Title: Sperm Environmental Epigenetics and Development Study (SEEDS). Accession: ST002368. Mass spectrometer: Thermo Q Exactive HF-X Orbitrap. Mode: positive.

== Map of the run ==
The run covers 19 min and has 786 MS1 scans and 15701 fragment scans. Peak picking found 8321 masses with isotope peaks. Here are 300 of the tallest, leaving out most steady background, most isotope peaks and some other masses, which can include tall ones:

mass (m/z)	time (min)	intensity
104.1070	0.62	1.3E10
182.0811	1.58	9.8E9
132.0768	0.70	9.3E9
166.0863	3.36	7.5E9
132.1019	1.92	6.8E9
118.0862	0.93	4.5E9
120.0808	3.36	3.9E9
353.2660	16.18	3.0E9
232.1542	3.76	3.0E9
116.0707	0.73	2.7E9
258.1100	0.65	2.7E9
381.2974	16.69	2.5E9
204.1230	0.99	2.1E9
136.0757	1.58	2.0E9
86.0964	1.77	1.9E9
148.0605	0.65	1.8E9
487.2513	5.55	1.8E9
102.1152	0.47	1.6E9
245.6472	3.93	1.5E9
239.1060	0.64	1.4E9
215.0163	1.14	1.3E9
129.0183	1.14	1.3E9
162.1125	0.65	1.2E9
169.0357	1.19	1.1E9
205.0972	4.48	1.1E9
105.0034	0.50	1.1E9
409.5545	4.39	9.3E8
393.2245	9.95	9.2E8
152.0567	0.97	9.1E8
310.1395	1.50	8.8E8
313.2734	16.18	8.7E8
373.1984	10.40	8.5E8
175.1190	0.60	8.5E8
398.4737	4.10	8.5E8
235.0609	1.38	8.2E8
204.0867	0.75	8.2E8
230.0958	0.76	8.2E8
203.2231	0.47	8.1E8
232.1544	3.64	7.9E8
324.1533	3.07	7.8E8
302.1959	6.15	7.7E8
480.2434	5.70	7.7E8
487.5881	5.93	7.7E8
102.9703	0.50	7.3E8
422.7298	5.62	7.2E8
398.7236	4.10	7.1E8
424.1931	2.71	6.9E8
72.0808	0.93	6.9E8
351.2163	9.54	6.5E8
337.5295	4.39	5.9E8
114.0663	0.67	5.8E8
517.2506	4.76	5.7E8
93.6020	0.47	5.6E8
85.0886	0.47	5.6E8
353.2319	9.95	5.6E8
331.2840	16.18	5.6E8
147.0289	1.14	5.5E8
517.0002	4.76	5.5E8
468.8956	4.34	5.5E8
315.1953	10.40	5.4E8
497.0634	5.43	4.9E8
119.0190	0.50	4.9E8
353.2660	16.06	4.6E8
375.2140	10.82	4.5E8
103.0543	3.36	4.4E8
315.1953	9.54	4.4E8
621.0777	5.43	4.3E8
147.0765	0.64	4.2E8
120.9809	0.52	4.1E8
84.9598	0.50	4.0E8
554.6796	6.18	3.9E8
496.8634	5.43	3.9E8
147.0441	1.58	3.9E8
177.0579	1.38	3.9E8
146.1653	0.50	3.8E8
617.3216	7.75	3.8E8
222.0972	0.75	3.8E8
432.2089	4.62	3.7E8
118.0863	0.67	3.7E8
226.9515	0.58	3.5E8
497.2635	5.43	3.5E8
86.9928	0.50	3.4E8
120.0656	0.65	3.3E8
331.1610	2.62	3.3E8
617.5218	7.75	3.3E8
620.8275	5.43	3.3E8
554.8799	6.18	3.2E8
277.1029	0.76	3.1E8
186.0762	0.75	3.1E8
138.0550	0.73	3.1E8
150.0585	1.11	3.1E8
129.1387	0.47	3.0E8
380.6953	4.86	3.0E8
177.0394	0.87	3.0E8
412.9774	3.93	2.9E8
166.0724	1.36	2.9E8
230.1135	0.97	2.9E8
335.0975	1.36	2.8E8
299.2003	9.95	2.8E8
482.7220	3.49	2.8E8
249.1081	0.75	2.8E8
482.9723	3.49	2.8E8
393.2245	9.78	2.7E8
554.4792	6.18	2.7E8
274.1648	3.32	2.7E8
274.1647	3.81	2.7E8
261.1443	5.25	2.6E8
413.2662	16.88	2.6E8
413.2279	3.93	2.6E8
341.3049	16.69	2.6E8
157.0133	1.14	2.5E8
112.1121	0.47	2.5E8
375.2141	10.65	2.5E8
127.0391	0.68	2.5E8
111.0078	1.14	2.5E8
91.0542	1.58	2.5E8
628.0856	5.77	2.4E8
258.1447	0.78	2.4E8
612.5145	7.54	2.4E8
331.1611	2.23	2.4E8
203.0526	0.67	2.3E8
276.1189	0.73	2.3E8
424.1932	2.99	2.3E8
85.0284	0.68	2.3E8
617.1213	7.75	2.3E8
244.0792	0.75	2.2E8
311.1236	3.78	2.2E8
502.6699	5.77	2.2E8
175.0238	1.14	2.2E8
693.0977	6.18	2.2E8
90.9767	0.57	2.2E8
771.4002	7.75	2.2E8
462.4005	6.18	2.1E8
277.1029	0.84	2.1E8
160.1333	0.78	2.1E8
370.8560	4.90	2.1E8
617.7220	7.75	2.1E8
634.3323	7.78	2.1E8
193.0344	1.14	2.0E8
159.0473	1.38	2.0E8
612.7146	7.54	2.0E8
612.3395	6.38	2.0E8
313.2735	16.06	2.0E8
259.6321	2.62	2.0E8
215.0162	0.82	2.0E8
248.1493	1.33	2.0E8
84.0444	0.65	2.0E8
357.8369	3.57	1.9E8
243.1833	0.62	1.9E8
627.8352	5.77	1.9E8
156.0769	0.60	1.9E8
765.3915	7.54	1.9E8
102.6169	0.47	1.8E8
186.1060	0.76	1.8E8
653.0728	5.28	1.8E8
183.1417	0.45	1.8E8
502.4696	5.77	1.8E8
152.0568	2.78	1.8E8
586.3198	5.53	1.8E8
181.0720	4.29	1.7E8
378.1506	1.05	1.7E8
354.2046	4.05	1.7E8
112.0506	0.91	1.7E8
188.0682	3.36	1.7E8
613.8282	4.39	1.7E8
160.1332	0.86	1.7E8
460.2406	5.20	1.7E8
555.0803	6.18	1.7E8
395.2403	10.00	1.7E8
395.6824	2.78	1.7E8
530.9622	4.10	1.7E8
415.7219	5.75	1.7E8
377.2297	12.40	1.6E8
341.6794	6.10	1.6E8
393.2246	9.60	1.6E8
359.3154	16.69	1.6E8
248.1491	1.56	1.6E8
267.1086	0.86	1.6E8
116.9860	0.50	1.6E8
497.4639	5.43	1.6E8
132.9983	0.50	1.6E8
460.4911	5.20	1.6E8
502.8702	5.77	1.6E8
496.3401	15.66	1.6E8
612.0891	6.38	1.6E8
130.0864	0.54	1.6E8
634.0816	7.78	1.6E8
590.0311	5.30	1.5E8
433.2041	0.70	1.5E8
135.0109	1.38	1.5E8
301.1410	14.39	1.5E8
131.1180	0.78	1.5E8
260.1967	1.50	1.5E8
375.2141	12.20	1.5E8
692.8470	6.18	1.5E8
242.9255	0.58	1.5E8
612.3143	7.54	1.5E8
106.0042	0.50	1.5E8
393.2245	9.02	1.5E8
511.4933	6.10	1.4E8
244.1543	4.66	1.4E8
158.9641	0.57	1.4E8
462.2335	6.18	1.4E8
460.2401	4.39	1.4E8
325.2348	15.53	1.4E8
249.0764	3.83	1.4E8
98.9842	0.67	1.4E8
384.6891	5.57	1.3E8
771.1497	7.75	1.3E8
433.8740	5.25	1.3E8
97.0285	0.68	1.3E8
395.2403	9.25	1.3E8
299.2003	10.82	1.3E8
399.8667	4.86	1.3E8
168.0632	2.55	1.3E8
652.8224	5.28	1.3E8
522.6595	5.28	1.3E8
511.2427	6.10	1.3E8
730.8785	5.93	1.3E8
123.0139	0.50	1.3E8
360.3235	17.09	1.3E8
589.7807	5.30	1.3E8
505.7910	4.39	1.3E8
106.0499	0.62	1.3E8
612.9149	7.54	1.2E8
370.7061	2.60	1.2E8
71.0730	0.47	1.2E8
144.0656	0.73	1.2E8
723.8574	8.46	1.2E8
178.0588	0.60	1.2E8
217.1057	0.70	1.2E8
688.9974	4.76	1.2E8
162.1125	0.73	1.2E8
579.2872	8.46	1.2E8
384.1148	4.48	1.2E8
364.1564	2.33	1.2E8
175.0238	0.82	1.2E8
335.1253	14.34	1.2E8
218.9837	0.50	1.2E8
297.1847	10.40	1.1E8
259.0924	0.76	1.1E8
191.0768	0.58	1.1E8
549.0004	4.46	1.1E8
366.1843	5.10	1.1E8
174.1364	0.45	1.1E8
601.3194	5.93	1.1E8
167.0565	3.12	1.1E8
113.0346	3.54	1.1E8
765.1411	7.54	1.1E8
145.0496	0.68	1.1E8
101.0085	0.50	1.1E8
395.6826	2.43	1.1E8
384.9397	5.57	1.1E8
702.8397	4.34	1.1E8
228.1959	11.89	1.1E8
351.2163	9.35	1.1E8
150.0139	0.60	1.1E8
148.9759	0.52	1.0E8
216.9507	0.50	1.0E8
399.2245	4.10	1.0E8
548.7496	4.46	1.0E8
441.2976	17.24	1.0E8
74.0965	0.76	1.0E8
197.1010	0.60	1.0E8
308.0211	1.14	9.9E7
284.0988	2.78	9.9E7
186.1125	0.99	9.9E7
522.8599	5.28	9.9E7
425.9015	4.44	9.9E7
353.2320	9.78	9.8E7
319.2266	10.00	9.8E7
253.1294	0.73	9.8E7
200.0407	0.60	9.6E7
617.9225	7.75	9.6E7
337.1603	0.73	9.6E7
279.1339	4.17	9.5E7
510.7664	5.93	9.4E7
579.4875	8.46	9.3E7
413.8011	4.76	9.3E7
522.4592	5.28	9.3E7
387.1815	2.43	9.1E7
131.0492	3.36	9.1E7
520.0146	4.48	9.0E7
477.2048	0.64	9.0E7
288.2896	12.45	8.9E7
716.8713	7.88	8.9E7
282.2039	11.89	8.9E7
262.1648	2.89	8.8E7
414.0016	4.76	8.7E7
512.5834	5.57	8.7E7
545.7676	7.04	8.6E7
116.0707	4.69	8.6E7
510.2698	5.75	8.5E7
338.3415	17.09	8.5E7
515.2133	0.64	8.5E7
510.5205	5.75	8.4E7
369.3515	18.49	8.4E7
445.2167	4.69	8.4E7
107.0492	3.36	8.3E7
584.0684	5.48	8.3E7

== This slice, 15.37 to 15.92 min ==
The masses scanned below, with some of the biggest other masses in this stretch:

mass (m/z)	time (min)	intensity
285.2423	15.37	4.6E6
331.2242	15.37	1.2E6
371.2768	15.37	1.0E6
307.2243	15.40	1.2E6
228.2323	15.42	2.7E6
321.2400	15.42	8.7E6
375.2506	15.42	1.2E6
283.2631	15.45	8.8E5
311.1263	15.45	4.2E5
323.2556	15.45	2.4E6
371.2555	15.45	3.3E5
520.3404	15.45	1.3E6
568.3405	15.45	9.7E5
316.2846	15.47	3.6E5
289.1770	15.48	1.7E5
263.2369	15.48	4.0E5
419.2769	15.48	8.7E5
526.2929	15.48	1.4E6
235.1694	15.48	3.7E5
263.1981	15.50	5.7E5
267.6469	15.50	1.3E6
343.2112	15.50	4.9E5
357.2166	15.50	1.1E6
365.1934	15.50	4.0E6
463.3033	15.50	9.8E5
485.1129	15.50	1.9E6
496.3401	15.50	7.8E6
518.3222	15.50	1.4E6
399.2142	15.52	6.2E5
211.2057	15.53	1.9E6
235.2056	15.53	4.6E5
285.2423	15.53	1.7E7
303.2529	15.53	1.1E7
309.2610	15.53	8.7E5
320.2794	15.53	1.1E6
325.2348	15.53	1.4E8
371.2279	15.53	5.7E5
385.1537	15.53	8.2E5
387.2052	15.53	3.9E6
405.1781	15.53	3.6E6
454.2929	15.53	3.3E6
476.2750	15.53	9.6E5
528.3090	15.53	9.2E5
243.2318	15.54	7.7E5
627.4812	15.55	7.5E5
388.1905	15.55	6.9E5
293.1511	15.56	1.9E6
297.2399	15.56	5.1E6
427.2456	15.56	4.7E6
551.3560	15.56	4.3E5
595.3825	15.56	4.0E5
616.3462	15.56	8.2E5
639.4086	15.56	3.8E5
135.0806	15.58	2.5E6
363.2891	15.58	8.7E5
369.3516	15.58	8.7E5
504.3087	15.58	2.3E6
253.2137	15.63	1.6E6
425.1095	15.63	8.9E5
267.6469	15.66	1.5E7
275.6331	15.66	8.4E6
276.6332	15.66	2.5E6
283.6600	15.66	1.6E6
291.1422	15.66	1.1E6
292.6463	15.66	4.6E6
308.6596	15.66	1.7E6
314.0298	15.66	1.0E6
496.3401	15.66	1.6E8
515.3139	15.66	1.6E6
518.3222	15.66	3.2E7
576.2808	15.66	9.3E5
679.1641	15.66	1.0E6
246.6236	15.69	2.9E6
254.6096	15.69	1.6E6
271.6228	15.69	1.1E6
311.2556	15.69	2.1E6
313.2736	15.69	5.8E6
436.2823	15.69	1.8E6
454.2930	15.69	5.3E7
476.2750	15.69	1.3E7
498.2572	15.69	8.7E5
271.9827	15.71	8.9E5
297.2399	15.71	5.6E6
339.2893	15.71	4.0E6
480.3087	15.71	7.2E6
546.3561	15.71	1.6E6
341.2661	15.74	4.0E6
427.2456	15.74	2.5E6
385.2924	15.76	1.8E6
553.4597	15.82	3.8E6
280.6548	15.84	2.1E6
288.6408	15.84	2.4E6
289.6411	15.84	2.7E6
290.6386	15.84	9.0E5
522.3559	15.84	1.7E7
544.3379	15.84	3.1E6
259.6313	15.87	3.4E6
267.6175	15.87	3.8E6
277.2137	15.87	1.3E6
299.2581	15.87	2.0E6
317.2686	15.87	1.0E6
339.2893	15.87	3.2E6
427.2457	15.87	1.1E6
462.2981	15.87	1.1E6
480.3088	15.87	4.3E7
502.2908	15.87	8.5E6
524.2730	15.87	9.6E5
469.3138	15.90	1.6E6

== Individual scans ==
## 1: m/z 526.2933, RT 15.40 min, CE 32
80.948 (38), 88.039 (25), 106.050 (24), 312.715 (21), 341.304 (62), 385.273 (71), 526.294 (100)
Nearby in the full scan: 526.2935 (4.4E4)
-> lysophosphatidylethanolamine; LPE 22:6; C27H44NO7P; [M+H]+.
Peak formulas, by exact mass: 88.039 C3H6NO2+; 106.050 C3H8NO3+; 526.294 C27H45NO7P+ precursor

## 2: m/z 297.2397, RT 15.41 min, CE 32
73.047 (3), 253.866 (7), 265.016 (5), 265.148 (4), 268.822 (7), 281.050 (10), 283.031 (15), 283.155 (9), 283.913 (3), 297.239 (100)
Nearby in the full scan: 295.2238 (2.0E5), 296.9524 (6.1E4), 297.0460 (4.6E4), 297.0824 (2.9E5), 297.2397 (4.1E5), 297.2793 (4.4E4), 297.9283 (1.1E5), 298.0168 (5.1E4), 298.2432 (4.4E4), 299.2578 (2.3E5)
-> Likely siloxane background ion. A better scan would help confirm this. The spectrum may be mixed.

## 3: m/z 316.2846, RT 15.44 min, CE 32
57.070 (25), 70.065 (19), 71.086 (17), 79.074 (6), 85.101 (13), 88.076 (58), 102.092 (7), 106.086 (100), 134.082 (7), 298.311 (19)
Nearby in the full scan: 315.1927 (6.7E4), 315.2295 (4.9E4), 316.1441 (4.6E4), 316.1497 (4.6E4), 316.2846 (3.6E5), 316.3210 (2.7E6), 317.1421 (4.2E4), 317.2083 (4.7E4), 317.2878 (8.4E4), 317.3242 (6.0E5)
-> C18H38NO3+; most likely C18H37NO3 as [M+H]+. No structure assigned. The spectrum may be mixed.
Ranked candidates for C18H37NO3 [M+H]+: N,N-bis(2-hydroxyethyl)tetradecanamide, CCCCCCCCCCCCCC(=O)N(CCO)CCO, p=0.25; none of these, p=0.75
Peak formulas, by exact mass: 57.070 C4H9+; 70.065 C4H8N+; 71.086 C5H11+; 85.101 C6H13+; 88.076 C4H10NO+; 102.092 C5H12NO+; 106.086 C4H12NO2+; 134.082 C5H12NO3+ (C13H26 lost)

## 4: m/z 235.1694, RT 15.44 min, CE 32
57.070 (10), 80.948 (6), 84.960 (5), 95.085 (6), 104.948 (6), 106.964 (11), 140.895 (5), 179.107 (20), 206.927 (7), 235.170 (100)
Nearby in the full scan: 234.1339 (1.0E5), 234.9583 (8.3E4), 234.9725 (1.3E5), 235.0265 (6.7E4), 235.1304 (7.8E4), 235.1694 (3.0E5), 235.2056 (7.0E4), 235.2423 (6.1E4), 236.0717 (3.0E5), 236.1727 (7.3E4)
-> Composition C15H23O2+; not identified further. The spectrum may be mixed.

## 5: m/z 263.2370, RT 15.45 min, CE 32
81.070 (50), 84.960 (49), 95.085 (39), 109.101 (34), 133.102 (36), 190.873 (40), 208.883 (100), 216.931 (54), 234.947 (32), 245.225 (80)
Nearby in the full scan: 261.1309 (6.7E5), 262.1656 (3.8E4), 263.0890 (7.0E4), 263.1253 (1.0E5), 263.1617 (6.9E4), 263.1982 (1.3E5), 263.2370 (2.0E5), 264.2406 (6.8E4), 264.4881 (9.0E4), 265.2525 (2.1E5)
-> Fragments with one fitting formula: 133.102 C10H13+, 109.101 C8H13+, 95.085 C7H11+, 81.070 C6H9+. Formula: undetermined. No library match. The spectrum may be mixed.

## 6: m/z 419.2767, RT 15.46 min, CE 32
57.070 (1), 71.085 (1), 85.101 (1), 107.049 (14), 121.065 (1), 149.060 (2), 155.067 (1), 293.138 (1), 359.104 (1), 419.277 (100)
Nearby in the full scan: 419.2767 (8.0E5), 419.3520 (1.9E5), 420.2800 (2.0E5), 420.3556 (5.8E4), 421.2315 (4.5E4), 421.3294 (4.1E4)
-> Fragments with one fitting formula: 121.065 C8H9O+, 107.049 C7H7O+, 71.085 C5H11+, 57.070 C4H9+. Candidate ion formulas, none certain: C23H40NaO5+, score 0.24. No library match.

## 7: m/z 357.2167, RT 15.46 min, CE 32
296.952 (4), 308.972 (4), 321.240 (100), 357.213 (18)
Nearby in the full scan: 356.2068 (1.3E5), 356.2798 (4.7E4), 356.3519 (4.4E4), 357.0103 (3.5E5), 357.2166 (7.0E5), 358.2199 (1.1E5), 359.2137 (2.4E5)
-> Best ion formula, uncertain: C18H35ClNaO3+.
Ranked candidates for C18H35ClO3 [M+Na]+: CCCCCCC(O)C(Cl)CCCCCCCCCC(=O)O, p=0.06; CCCCCCC(Cl)C(O)CCCCCCCCCC(=O)O, p=0.03; 9-Chloro-10-hydroxyoctadecanoic acid, CCCCCCCCC(O)C(Cl)CCCCCCCC(=O)O, p=0.03; none of these, p=0.88
Peak formulas, by exact mass: 321.240 C18H34NaO3+ (HCl lost)

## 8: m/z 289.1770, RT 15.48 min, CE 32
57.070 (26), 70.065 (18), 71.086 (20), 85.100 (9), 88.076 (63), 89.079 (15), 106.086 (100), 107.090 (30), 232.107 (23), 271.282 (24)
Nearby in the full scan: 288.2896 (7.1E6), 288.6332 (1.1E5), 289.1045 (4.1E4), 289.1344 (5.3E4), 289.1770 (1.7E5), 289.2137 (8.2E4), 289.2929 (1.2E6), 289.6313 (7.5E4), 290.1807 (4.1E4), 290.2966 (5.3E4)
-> Fragments with one fitting formula: 106.086 C4H12NO2+, 88.076 C4H10NO+, 71.086 C5H11+, 70.065 C4H8N+, 57.070 C4H9+. Candidate ion formulas, none certain: C13H25N2O5+, score 0.09. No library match. The spectrum may be mixed.

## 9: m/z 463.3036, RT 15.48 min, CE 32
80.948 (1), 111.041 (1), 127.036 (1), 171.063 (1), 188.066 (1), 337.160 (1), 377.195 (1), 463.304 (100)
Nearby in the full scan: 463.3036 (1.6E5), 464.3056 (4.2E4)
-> C25H44NaO6+; most likely C25H44O6 as [M+Na]+. No structure assigned.
Ranked candidates for C25H44O6 [M+Na]+: CCCCCCC(C)(C)c1ccc(OCCOCCOCCOCCOCCO)cc1, p=0.23; CCC(C)(C)CC(C)(C)c1ccc(OCCOCCOCCOCCOCCO)cc1 (in silico), p=0.03; none of these, p=0.74
Peak formulas, by exact mass: 111.041 C4H8NaO2+; 127.036 C4H8NaO3+; 171.063 C6H12NaO4+; 463.304 C25H44NaO6+ precursor

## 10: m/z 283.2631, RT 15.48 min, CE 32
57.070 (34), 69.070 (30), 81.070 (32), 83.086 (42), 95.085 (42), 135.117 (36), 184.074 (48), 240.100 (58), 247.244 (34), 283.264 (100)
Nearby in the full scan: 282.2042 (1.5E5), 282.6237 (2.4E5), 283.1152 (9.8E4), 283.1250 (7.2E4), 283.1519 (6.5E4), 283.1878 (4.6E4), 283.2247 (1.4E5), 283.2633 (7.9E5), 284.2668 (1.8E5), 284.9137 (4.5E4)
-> Fragments with one fitting formula: 95.085 C7H11+, 83.086 C6H11+, 81.070 C6H9+, 69.070 C5H9+, 57.070 C4H9+. Formula: undetermined. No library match.

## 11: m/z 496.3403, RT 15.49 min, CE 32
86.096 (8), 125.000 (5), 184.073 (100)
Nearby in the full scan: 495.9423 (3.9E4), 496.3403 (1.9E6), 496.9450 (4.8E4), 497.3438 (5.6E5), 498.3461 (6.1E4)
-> Composition C24H51NO7P+; not identified further. Likely class: Glycerophospholipids.
Peak formulas, by exact mass: 86.096 C5H12N+; 125.000 C2H6O4P+; 184.073 C5H15NO4P+

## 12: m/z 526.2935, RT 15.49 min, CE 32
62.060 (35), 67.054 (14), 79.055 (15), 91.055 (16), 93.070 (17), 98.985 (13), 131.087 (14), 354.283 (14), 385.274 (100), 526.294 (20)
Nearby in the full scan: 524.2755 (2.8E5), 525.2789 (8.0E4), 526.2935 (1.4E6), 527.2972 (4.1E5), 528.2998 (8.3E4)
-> Lipid: LPE 22:6 (C27H44NO7P, [M+H]+). Double-bond position and branching are not determined.
Peak formulas, by exact mass: 62.060 C2H8NO+; 67.054 C5H7+; 79.055 C6H7+; 91.055 C7H7+; 93.070 C7H9+; 98.985 H4O4P+; 131.087 C10H11+; 385.274 C25H37O3+ (C2H8NO4P lost); 526.294 C27H45NO7P+ precursor

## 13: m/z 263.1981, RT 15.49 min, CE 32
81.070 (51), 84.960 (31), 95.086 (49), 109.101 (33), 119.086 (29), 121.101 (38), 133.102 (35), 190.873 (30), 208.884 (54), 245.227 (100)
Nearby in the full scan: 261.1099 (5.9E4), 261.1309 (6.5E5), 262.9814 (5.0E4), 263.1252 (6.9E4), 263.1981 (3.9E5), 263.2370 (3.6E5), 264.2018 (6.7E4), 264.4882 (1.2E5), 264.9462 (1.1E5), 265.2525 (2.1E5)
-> Fragments with one fitting formula: 109.101 C8H13+, 95.086 C7H11+, 81.070 C6H9+. Formula: undetermined. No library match. The spectrum may be mixed.

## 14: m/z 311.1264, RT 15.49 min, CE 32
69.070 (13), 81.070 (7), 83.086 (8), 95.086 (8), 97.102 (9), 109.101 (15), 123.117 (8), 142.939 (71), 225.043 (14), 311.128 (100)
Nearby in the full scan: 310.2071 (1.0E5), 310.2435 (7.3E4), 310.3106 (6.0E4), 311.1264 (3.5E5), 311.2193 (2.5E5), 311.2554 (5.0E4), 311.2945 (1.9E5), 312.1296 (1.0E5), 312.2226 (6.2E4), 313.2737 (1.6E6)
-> Fragments with one fitting formula: 123.117 C9H15+, 109.101 C8H13+, 97.102 C7H13+, 95.086 C7H11+, 83.086 C6H11+, 81.070 C6H9+, 69.070 C5H9+. Formula: undetermined. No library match. The spectrum may be mixed.

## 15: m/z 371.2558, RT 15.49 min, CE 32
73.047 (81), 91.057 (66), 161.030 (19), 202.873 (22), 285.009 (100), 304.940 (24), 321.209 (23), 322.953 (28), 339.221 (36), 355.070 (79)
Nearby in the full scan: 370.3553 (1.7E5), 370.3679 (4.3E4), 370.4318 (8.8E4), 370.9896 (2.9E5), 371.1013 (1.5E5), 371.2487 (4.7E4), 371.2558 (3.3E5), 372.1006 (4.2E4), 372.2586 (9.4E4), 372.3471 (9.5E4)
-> Likely siloxane background ion. The spectrum may be mixed.

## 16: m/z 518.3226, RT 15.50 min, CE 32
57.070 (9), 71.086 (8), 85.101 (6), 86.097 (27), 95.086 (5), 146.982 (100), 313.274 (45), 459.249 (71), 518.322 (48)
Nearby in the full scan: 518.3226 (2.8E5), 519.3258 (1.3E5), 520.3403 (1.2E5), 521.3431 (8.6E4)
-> Probably LPC 16:0, C24H50NO7P, as [M+Na]+.
Peak formulas, by exact mass: 57.070 C4H9+; 71.086 C5H11+; 85.101 C6H13+; 86.097 C5H12N+; 95.086 C7H11+; 146.982 C2H5NaO4P+; 313.274 C19H37O3+; 459.249 C21H41NaO7P+ (C3H9N lost); 518.322 C24H50NNaO7P+ precursor

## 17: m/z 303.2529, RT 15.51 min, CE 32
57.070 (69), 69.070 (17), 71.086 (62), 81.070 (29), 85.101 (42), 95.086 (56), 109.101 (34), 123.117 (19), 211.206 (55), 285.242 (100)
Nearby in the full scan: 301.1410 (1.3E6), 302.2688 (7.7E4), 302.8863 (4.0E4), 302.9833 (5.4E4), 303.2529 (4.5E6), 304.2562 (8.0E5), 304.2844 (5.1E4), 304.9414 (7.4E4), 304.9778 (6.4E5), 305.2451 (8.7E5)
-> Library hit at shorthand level: MG 14:0 | C17H34O4 | [M+H]+.
Peak formulas, by exact mass: 57.070 C4H9+; 69.070 C5H9+; 71.086 C5H11+; 81.070 C6H9+; 85.101 C6H13+; 95.086 C7H11+; 109.101 C8H13+; 123.117 C9H15+; 211.206 C14H27O+ (C3H8O3 lost); 285.242 C17H33O3+ (H2O lost)

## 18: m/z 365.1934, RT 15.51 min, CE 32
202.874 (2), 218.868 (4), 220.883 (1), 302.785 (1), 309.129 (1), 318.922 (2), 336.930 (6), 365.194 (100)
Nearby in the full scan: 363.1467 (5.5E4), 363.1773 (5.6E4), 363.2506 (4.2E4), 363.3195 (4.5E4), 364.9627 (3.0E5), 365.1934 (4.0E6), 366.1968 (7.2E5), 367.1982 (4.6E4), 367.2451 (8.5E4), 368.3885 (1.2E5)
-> Composition C18H30NaO6+; not identified further. This ion alone may not settle the call.

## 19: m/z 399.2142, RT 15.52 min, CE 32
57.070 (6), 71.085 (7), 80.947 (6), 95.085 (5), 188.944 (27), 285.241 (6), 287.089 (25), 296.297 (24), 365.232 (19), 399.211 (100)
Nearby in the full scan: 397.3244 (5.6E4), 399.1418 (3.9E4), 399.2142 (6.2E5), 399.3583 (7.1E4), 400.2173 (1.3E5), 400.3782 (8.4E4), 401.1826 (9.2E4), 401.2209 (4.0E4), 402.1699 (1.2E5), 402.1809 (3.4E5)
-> Fragments with one fitting formula: 95.085 C7H11+, 57.070 C4H9+. Formula: undetermined. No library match.

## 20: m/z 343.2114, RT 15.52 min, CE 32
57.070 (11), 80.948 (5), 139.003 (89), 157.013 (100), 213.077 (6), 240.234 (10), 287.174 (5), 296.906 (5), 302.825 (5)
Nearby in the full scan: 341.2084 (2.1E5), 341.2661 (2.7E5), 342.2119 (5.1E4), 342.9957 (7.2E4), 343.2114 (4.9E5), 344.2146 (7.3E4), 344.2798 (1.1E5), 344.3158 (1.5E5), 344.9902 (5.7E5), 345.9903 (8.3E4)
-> [M+H]+ of C18H30O6; a weak lead is tributyl (Z)-prop-1-ene-1,2,3-tricarboxylate, CCCCOC(=O)C=C(CC(=O)OCCCC)C(=O)OCCCC or something close to it. Likely class: Carboxylic acids and derivatives.
Peak formulas, by exact mass: 57.070 C4H9+; 157.013 C6H5O5+ (C12H26O lost)

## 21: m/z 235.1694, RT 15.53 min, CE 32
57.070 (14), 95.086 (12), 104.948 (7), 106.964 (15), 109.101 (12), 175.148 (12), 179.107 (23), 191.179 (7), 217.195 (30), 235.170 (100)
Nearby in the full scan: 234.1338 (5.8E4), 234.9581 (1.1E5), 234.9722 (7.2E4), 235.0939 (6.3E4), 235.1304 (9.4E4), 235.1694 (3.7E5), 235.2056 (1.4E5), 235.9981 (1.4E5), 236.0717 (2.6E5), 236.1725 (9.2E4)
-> Composition C15H23O2+; not identified further. The spectrum may be mixed.
Peak formulas, by exact mass: 57.070 C4H9+ (C11H14O2 lost); 95.086 C7H11+ (C8H12O2 lost); 109.101 C8H13+ (C7H10O2 lost); 175.148 C13H19+ (C2H4O2 lost); 179.107 C11H15O2+ (C4H8 lost); 191.179 C14H23+ (CO2 lost); 235.170 C15H23O2+ precursor

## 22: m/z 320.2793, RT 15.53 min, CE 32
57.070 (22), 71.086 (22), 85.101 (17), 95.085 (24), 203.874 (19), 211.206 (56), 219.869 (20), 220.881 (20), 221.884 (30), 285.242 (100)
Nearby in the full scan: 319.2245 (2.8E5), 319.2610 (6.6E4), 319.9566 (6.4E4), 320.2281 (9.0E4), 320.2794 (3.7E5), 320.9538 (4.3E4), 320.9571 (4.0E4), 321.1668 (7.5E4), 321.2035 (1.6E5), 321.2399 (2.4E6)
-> Elutes with scan 17, and together they fit one molecule, C17H34O4, as [M+H]+ there and [M+NH4]+ here. Probably MG 14:0, C17H34O4, as [M+NH4]+.
Peak formulas, by exact mass: 57.070 C4H9+; 71.086 C5H11+; 85.101 C6H13+; 95.085 C7H11+; 211.206 C14H27O+; 285.242 C17H33O3+ (H2O + NH3 lost)

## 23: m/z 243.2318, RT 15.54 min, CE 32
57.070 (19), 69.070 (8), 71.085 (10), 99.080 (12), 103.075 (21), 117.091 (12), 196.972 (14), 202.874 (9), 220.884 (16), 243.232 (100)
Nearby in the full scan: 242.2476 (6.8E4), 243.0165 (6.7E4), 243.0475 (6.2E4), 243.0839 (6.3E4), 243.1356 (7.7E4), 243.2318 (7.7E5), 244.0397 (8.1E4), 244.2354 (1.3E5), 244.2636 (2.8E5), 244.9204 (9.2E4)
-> Best ion formula, uncertain: C15H31O2+. A better scan would help confirm this.
Ranked candidates for C15H30O2 [M+H]+: Methyl tetradecanoate, CCCCCCCCCCCCCC(=O)OC, p=0.18; none of these, p=0.82
Peak formulas, by exact mass: 57.070 C4H9+ (C11H22O2 lost); 69.070 C5H9+ (C10H22O2 lost); 71.085 C5H11+ (C10H20O2 lost); 99.080 C6H11O+ (C9H20O lost); 103.075 C5H11O2+ (C10H20 lost); 117.091 C6H13O2+ (C9H18 lost); 243.232 C15H31O2+ precursor

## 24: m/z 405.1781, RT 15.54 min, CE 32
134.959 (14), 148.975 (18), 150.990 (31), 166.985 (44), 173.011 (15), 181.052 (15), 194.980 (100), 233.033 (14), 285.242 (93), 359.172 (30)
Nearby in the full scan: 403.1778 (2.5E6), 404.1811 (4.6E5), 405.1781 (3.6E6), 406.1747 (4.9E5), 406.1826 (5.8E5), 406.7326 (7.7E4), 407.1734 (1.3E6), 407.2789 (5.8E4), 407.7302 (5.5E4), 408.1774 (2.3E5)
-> Neutral losses: CH2O2 to 359.172. Formula: undetermined. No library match.

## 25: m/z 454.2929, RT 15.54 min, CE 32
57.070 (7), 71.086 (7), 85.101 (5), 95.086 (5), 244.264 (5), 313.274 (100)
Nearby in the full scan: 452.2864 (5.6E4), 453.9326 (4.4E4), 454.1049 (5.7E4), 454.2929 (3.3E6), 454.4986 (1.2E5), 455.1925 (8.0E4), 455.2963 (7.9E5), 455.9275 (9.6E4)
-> [M+H]+ of LPE 16:0, C21H44NO7P (rule-based lipid annotation). Branching and the place of the chain on the backbone are not determined.
Peak formulas, by exact mass: 57.070 C4H9+; 71.086 C5H11+; 85.101 C6H13+; 95.086 C7H11+; 244.264 C15H34NO+; 313.274 C19H37O3+ (C2H8NO4P lost)

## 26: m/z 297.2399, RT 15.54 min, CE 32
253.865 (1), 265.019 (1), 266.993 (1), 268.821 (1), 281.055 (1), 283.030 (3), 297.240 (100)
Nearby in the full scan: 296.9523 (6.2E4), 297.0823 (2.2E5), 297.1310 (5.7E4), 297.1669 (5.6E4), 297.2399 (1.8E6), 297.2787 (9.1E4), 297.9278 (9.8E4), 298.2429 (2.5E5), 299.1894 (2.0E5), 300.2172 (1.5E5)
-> Likely siloxane background ion. A better scan would help confirm this.

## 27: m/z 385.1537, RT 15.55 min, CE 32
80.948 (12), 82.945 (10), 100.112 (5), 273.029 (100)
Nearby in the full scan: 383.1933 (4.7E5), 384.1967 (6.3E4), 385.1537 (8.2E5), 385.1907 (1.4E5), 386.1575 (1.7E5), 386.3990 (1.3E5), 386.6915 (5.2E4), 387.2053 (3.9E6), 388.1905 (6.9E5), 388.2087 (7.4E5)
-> [M+Na]+ of C20H27O4P, probably 2-Ethylhexyl diphenyl phosphate, CCCCC(CC)COP(=O)(Oc1ccccc1)Oc1ccccc1.
Ranked candidates for C20H27O4P [M+Na]+: 2-Ethylhexyl diphenyl phosphate, CCCCC(CC)COP(=O)(Oc1ccccc1)Oc1ccccc1, p=0.86; none of these, p=0.14
Peak formulas, by exact mass: 273.029 C12H11NaO4P+ (C8H16 lost)

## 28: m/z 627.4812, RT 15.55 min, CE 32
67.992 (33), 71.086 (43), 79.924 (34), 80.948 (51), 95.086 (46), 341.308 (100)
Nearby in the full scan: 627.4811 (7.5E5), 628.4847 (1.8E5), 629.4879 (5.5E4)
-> Composition C34H68NaO8+; not identified further. This ion alone may not settle the call.

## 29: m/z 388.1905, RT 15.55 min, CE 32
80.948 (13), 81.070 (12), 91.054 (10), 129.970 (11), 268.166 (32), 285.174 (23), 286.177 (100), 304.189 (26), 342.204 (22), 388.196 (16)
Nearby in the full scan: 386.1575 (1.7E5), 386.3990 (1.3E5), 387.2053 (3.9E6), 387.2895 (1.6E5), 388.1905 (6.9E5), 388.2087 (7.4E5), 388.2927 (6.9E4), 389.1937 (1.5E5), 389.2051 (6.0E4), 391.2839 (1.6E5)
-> Fragments with one fitting formula: 91.054 C7H7+, 81.070 C6H9+. Formula: undetermined. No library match. The spectrum may be mixed.

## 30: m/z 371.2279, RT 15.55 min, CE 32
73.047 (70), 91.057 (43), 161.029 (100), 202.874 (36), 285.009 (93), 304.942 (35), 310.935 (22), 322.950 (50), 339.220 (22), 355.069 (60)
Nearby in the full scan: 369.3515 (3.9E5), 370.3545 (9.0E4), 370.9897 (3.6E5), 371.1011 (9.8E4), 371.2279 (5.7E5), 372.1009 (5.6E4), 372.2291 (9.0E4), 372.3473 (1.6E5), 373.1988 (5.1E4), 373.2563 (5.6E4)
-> Best ion formula, uncertain: C16H35O9+. The call may need more than this one scan. Some main peaks are unassigned, so the spectrum may be mixed.

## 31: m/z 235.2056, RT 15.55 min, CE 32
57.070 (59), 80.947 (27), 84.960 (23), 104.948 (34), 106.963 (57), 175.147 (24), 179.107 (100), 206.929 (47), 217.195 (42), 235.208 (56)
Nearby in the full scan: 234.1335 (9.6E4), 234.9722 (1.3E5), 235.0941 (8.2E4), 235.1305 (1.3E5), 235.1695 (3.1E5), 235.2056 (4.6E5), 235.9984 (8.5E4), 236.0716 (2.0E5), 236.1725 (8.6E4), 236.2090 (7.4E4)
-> C16H27O+; most likely C16H26O as [M+H]+. No structure assigned. The spectrum may be mixed.

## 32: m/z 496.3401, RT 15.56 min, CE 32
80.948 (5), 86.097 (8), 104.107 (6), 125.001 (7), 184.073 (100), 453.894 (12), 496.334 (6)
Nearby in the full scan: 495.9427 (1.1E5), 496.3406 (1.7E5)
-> Elutes with scan 16, and together they fit one molecule, C24H50NO7P, as [M+Na]+ there and [M+H]+ here. Fragments are those of a lysophosphatidylcholine. Mass fits LPC 16:0, C24H50NO7P, as [M+H]+.
Peak formulas, by exact mass: 86.097 C5H12N+; 104.107 C5H14NO+; 125.001 C2H6O4P+; 184.073 C5H15NO4P+

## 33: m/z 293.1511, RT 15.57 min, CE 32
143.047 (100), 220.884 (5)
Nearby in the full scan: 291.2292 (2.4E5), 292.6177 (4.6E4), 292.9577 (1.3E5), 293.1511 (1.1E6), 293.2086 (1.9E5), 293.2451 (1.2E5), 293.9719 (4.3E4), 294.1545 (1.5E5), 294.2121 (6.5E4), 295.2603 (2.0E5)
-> Composition C18H22NaO2+; not identified further. This ion alone may not settle the call.
Peak formulas, by exact mass: 143.047 C8H8NaO+ (C10H14O lost)

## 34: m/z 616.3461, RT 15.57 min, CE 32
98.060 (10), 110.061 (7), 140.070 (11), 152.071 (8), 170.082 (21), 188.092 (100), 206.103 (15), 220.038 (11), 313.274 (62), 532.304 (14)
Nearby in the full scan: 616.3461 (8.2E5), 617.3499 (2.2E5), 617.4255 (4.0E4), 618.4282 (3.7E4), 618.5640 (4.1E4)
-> C27H55NO12P+; most likely C27H54NO12P as [M+H]+. No structure assigned. Likely class: Glycerophospholipids.
Ranked candidates for C27H54NO12P [M+H]+: CCCCCCCCCCCCCCCC(=O)OCC(O)COP(=O)(O)OCCNCC1(O)OCC(O)C(O)C1O, p=0.41; CCCCCCCCCCCCCCCC(=O)OC(CO)COP(=O)(O)OCCNCC1(O)OCC(O)C(O)C1O, p=0.13; none of these, p=0.46
Peak formulas, by exact mass: 98.060 C5H8NO+; 110.061 C6H8NO+; 140.070 C7H10NO2+; 152.071 C8H10NO2+; 170.082 C8H12NO3+; 188.092 C8H14NO4+; 206.103 C8H16NO5+; 220.038 C7H11NO5P+; 313.274 C19H37O3+; 532.304 C26H47NO8P+

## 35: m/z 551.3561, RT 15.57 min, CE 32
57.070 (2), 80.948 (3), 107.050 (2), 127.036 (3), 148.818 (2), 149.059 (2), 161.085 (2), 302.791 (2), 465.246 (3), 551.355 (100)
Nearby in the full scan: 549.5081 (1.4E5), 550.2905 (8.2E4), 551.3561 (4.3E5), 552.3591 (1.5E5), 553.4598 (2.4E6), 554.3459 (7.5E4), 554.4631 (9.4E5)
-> C29H52NaO8+; most likely C29H52O8 as [M+Na]+. No structure assigned. Likely class: Benzene and substituted derivatives. A better scan would help confirm this.
Ranked candidates for C29H52O8 [M+Na]+: CCCCCCC(C)(C)c1ccc(OCCOCCOCCOCCOCCOCCOCCO)cc1, p=0.44; CCC(C)(C)CC(C)(C)c1ccc(OCCOCCOCCOCCOCCOCCOCCO)cc1 (in silico), p=0.03; none of these, p=0.53
Peak formulas, by exact mass: 57.070 C4H9+; 107.050 C7H7O+; 127.036 C4H8NaO3+; 149.059 C9H9O2+; 465.246 C23H38NaO8+ (C6H14 lost); 551.355 C29H52NaO8+ precursor

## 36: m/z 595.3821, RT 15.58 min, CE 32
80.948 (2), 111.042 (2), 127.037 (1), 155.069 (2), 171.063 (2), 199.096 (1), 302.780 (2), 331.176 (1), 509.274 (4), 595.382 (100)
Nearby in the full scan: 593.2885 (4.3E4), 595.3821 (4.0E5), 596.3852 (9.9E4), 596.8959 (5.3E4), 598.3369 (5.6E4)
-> Best ion formula, uncertain: C33H55O9+. A better scan would help confirm this.

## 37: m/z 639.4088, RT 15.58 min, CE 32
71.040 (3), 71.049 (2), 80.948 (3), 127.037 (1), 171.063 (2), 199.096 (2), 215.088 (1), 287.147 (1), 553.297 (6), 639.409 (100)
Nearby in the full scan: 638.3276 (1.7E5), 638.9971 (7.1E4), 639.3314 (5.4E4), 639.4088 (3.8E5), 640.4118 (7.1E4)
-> C33H60NaO10+; most likely C33H60O10 as [M+Na]+. No structure assigned. A better scan would help confirm this.
Peak formulas, by exact mass: 71.049 C4H7O+; 127.037 C4H8NaO3+; 171.063 C6H12NaO4+; 199.096 C10H15O4+; 287.147 C12H24NaO6+; 553.297 C27H46NaO10+ (C6H14 lost); 639.409 C33H60NaO10+ precursor

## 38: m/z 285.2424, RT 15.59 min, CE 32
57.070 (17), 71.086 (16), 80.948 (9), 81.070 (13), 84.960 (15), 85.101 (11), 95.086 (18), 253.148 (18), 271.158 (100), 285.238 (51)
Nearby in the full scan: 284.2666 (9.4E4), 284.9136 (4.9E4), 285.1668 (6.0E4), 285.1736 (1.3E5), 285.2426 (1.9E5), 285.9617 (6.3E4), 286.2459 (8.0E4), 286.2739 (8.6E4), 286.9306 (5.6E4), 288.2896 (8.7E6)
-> Elutes with scan 17, and together they fit one molecule, C17H34O4, as [M+H]+ there and [M+H-H2O]+ here. Going by this scan only: Fragments with one fitting formula: 95.086 C7H11+, 85.101 C6H13+, 81.070 C6H9+, 71.086 C5H11+, 57.070 C4H9+. Formula: undetermined. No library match. The spectrum may be mixed.

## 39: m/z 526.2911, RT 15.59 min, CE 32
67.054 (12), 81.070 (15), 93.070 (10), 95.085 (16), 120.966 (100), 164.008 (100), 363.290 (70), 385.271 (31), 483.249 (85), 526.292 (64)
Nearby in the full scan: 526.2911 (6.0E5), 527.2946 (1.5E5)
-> Composition C25H46NNaO7P+; not identified further. Likely class: Glycerophospholipids.
Peak formulas, by exact mass: 67.054 C5H7+; 81.070 C6H9+; 93.070 C7H9+; 95.085 C7H11+; 164.008 C2H8NNaO4P+; 363.290 C23H39O3+ (C2H7NNaO4P lost); 385.271 C23H38NaO3+ (C2H8NO4P lost); 483.249 C23H41NaO7P+ (C2H5N lost); 526.292 C25H46NNaO7P+ precursor

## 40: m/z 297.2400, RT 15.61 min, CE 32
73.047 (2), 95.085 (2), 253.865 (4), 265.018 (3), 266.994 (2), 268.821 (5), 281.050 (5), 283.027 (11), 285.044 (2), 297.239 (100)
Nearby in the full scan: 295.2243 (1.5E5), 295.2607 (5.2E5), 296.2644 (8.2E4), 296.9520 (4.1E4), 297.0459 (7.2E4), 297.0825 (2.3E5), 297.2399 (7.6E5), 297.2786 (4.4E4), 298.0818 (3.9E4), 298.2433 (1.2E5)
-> Best ion formula, uncertain: C16H34NaO3+. This ion alone may not settle the call.

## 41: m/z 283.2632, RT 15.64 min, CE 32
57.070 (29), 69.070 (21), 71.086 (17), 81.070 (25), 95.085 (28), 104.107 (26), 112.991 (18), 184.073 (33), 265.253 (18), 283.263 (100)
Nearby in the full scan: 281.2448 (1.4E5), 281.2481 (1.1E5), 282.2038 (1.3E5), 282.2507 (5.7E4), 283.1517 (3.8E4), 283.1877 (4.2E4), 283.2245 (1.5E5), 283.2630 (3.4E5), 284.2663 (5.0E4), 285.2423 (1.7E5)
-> Neutral losses: H2O to 265.253. Fragments with one fitting formula: 95.085 C7H11+, 81.070 C6H9+, 71.086 C5H11+, 69.070 C5H9+, 57.070 C4H9+. Formula: undetermined. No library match.

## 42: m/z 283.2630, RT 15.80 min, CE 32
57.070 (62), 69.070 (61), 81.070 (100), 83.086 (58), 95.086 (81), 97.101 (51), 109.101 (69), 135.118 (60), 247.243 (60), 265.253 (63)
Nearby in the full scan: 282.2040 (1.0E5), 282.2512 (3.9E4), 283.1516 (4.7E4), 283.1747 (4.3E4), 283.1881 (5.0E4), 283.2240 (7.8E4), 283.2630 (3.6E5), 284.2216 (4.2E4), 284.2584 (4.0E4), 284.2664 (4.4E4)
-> Neutral losses: H2O to 265.253, 2 H2O to 247.243. Fragments with one fitting formula: 109.101 C8H13+, 97.101 C7H13+, 95.086 C7H11+, 83.086 C6H11+, 81.070 C6H9+, 69.070 C5H9+, 57.070 C4H9+. Formula: undetermined. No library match.

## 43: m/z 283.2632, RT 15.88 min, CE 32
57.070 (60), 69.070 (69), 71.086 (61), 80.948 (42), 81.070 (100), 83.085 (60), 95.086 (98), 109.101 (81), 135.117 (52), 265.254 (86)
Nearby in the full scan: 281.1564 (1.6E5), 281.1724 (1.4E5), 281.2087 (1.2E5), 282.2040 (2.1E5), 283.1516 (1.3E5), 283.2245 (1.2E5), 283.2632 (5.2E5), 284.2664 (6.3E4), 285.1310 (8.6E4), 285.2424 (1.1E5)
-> Neutral losses: H2O to 265.254. Fragments with one fitting formula: 109.101 C8H13+, 95.086 C7H11+, 83.085 C6H11+, 81.070 C6H9+, 71.086 C5H11+, 69.070 C5H9+, 57.070 C4H9+. Formula: undetermined. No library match.

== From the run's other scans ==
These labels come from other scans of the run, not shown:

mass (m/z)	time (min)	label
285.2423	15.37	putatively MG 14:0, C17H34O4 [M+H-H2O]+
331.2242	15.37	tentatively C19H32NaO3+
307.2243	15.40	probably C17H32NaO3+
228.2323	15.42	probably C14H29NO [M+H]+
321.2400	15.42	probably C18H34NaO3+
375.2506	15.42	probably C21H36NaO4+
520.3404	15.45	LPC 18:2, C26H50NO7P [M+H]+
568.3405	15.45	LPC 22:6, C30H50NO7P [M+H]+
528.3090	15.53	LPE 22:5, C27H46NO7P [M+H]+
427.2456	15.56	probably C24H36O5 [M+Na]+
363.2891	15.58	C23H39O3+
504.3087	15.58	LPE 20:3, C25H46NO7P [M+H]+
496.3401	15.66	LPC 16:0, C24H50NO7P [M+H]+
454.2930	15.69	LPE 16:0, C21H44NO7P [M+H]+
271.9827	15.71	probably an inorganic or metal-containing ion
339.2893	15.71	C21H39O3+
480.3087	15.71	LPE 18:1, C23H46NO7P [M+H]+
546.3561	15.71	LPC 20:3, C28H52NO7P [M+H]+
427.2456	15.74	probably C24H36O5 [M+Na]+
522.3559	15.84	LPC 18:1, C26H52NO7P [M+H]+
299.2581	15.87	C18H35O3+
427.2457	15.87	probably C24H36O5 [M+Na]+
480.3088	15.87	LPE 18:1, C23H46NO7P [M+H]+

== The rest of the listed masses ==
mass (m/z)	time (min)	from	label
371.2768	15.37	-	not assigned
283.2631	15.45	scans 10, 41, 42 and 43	not assigned
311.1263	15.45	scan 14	not assigned
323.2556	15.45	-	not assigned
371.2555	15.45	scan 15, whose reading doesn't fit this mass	not assigned
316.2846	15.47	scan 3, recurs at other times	probably C18H37NO3 [M+H]+ (the spectrum may be mixed) (perhaps background, or a peak's tail)
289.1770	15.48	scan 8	not assigned
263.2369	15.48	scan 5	not assigned
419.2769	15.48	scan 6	not assigned
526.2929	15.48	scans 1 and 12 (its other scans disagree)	LPE 22:6, C27H44NO7P [M+H]+
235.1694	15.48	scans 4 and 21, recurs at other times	probably C15H23O2+ (the spectrum may be mixed) (perhaps background, or a peak's tail)
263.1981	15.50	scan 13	not assigned
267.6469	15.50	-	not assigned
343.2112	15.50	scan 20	tentatively tributyl (Z)-prop-1-ene-1,2,3-tricarboxylate or an isomer, C18H30O6 [M+H]+, usually a lab contaminant
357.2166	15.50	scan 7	tentatively C18H35ClNaO3+
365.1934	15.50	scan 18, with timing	probably [M+Na]+ of the molecule that gives 343.2112 (tentatively tributyl (Z)-prop-1-ene-1,2,3-tricarboxylate or an isomer), usually a lab contaminant
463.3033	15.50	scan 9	probably C25H44O6 [M+Na]+
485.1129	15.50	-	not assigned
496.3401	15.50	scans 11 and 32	LPC 16:0, C24H50NO7P [M+H]+
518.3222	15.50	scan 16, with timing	probably [M+Na]+ of the molecule that gives 496.3401 (LPC 16:0)
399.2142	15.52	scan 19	not assigned
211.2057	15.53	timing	probably an in-source fragment of the molecule that gives 303.2529 (putatively MG 14:0)
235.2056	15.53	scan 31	probably C16H26O [M+H]+ (the spectrum may be mixed)
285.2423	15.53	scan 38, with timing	probably [M+H-H2O]+ of the molecule that gives 303.2529 (putatively MG 14:0)
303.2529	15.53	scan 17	putatively MG 14:0, C17H34O4 [M+H]+
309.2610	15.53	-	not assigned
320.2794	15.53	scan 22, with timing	probably [M+NH4]+ of the molecule that gives 303.2529 (putatively MG 14:0)
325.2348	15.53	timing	probably [M+Na]+ of the molecule that gives 303.2529 (putatively MG 14:0)
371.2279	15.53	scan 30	tentatively C16H35O9+ (the spectrum may be mixed)
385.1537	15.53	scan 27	likely 2-Ethylhexyl diphenyl phosphate, C20H27O4P [M+Na]+, usually a lab contaminant
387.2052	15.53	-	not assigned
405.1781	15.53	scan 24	not assigned
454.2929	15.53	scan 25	LPE 16:0, C21H44NO7P [M+H]+
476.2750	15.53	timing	probably [M+Na]+ of the molecule that gives 454.2929 (LPE 16:0)
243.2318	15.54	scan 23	tentatively C15H31O2+
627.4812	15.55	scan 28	probably C34H68NaO8+
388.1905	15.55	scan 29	not assigned
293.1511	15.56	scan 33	probably C18H22NaO2+
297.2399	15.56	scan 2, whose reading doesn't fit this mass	not assigned
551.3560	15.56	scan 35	probably C29H52O8 [M+Na]+
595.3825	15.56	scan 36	tentatively C33H55O9+
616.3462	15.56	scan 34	probably C27H54NO12P [M+H]+
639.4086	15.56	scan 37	probably C33H60O10 [M+Na]+
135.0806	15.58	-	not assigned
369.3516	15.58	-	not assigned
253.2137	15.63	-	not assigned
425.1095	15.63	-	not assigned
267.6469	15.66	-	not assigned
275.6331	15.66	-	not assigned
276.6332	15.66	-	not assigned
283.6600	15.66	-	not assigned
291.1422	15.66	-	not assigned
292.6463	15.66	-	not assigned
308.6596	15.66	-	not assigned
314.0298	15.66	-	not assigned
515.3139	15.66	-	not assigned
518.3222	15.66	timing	probably [M+Na]+ of the molecule that gives 496.3401 (LPC 16:0)
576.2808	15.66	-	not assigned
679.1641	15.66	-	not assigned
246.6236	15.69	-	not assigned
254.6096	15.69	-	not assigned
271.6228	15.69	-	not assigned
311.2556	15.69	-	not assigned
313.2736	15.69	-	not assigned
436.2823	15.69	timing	probably [M+H-H2O]+ of the molecule that gives 454.2930 (LPE 16:0)
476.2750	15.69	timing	probably [M+Na]+ of the molecule that gives 454.2930 (LPE 16:0)
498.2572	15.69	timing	probably [M+2Na-H]+ of the molecule that gives 454.2930 (LPE 16:0)
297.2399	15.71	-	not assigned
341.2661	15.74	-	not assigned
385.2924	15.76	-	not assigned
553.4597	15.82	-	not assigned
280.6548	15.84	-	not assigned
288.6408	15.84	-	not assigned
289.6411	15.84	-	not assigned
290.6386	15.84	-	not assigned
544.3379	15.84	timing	probably [M+Na]+ of the molecule that gives 522.3559 (LPC 18:1)
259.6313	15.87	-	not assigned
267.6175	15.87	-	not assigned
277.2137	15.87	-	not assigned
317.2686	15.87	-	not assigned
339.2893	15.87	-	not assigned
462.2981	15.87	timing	probably [M+H-H2O]+ of the molecule that gives 480.3088 (LPE 18:1)
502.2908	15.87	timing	probably [M+Na]+ of the molecule that gives 480.3088 (LPE 18:1)
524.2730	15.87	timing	probably [M+2Na-H]+ of the molecule that gives 480.3088 (LPE 18:1)
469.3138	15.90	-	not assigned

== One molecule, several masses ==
- At 15.50 min, 2 masses probably come from one molecule, LPC 16:0 (C24H50NO7P): 496.3401 [M+H]+ and 518.3222 [M+Na]+.
- At 15.50 min, 2 masses probably come from one molecule, tentatively tributyl (Z)-prop-1-ene-1,2,3-tricarboxylate or an isomer (C18H30O6), usually a lab contaminant: 343.2112 [M+H]+ and 365.1934 [M+Na]+.
- At 15.53 min, 5 masses probably come from one molecule, putatively MG 14:0 (C17H34O4): 303.2529 [M+H]+, 325.2348 [M+Na]+, 320.2794 [M+NH4]+, 285.2423 [M+H-H2O]+ and 211.2057 fragment.
- At 15.53 min, 2 masses probably come from one molecule, LPE 16:0 (C21H44NO7P): 454.2929 [M+H]+ and 476.2750 [M+Na]+.
- At 15.66 min, 2 masses probably come from one molecule, LPC 16:0 (C24H50NO7P): 496.3401 [M+H]+ and 518.3222 [M+Na]+.
- At 15.69 min, 4 masses probably come from one molecule, LPE 16:0 (C21H44NO7P): 454.2930 [M+H]+, 476.2750 [M+Na]+, 436.2823 [M+H-H2O]+ and 498.2572 [M+2Na-H]+.
- At 15.84 min, 2 masses probably come from one molecule, LPC 18:1 (C26H52NO7P): 522.3559 [M+H]+ and 544.3379 [M+Na]+.
- At 15.87 min, 4 masses probably come from one molecule, LPE 18:1 (C23H46NO7P): 480.3088 [M+H]+, 502.2908 [M+Na]+, 462.2981 [M+H-H2O]+ and 524.2730 [M+2Na-H]+.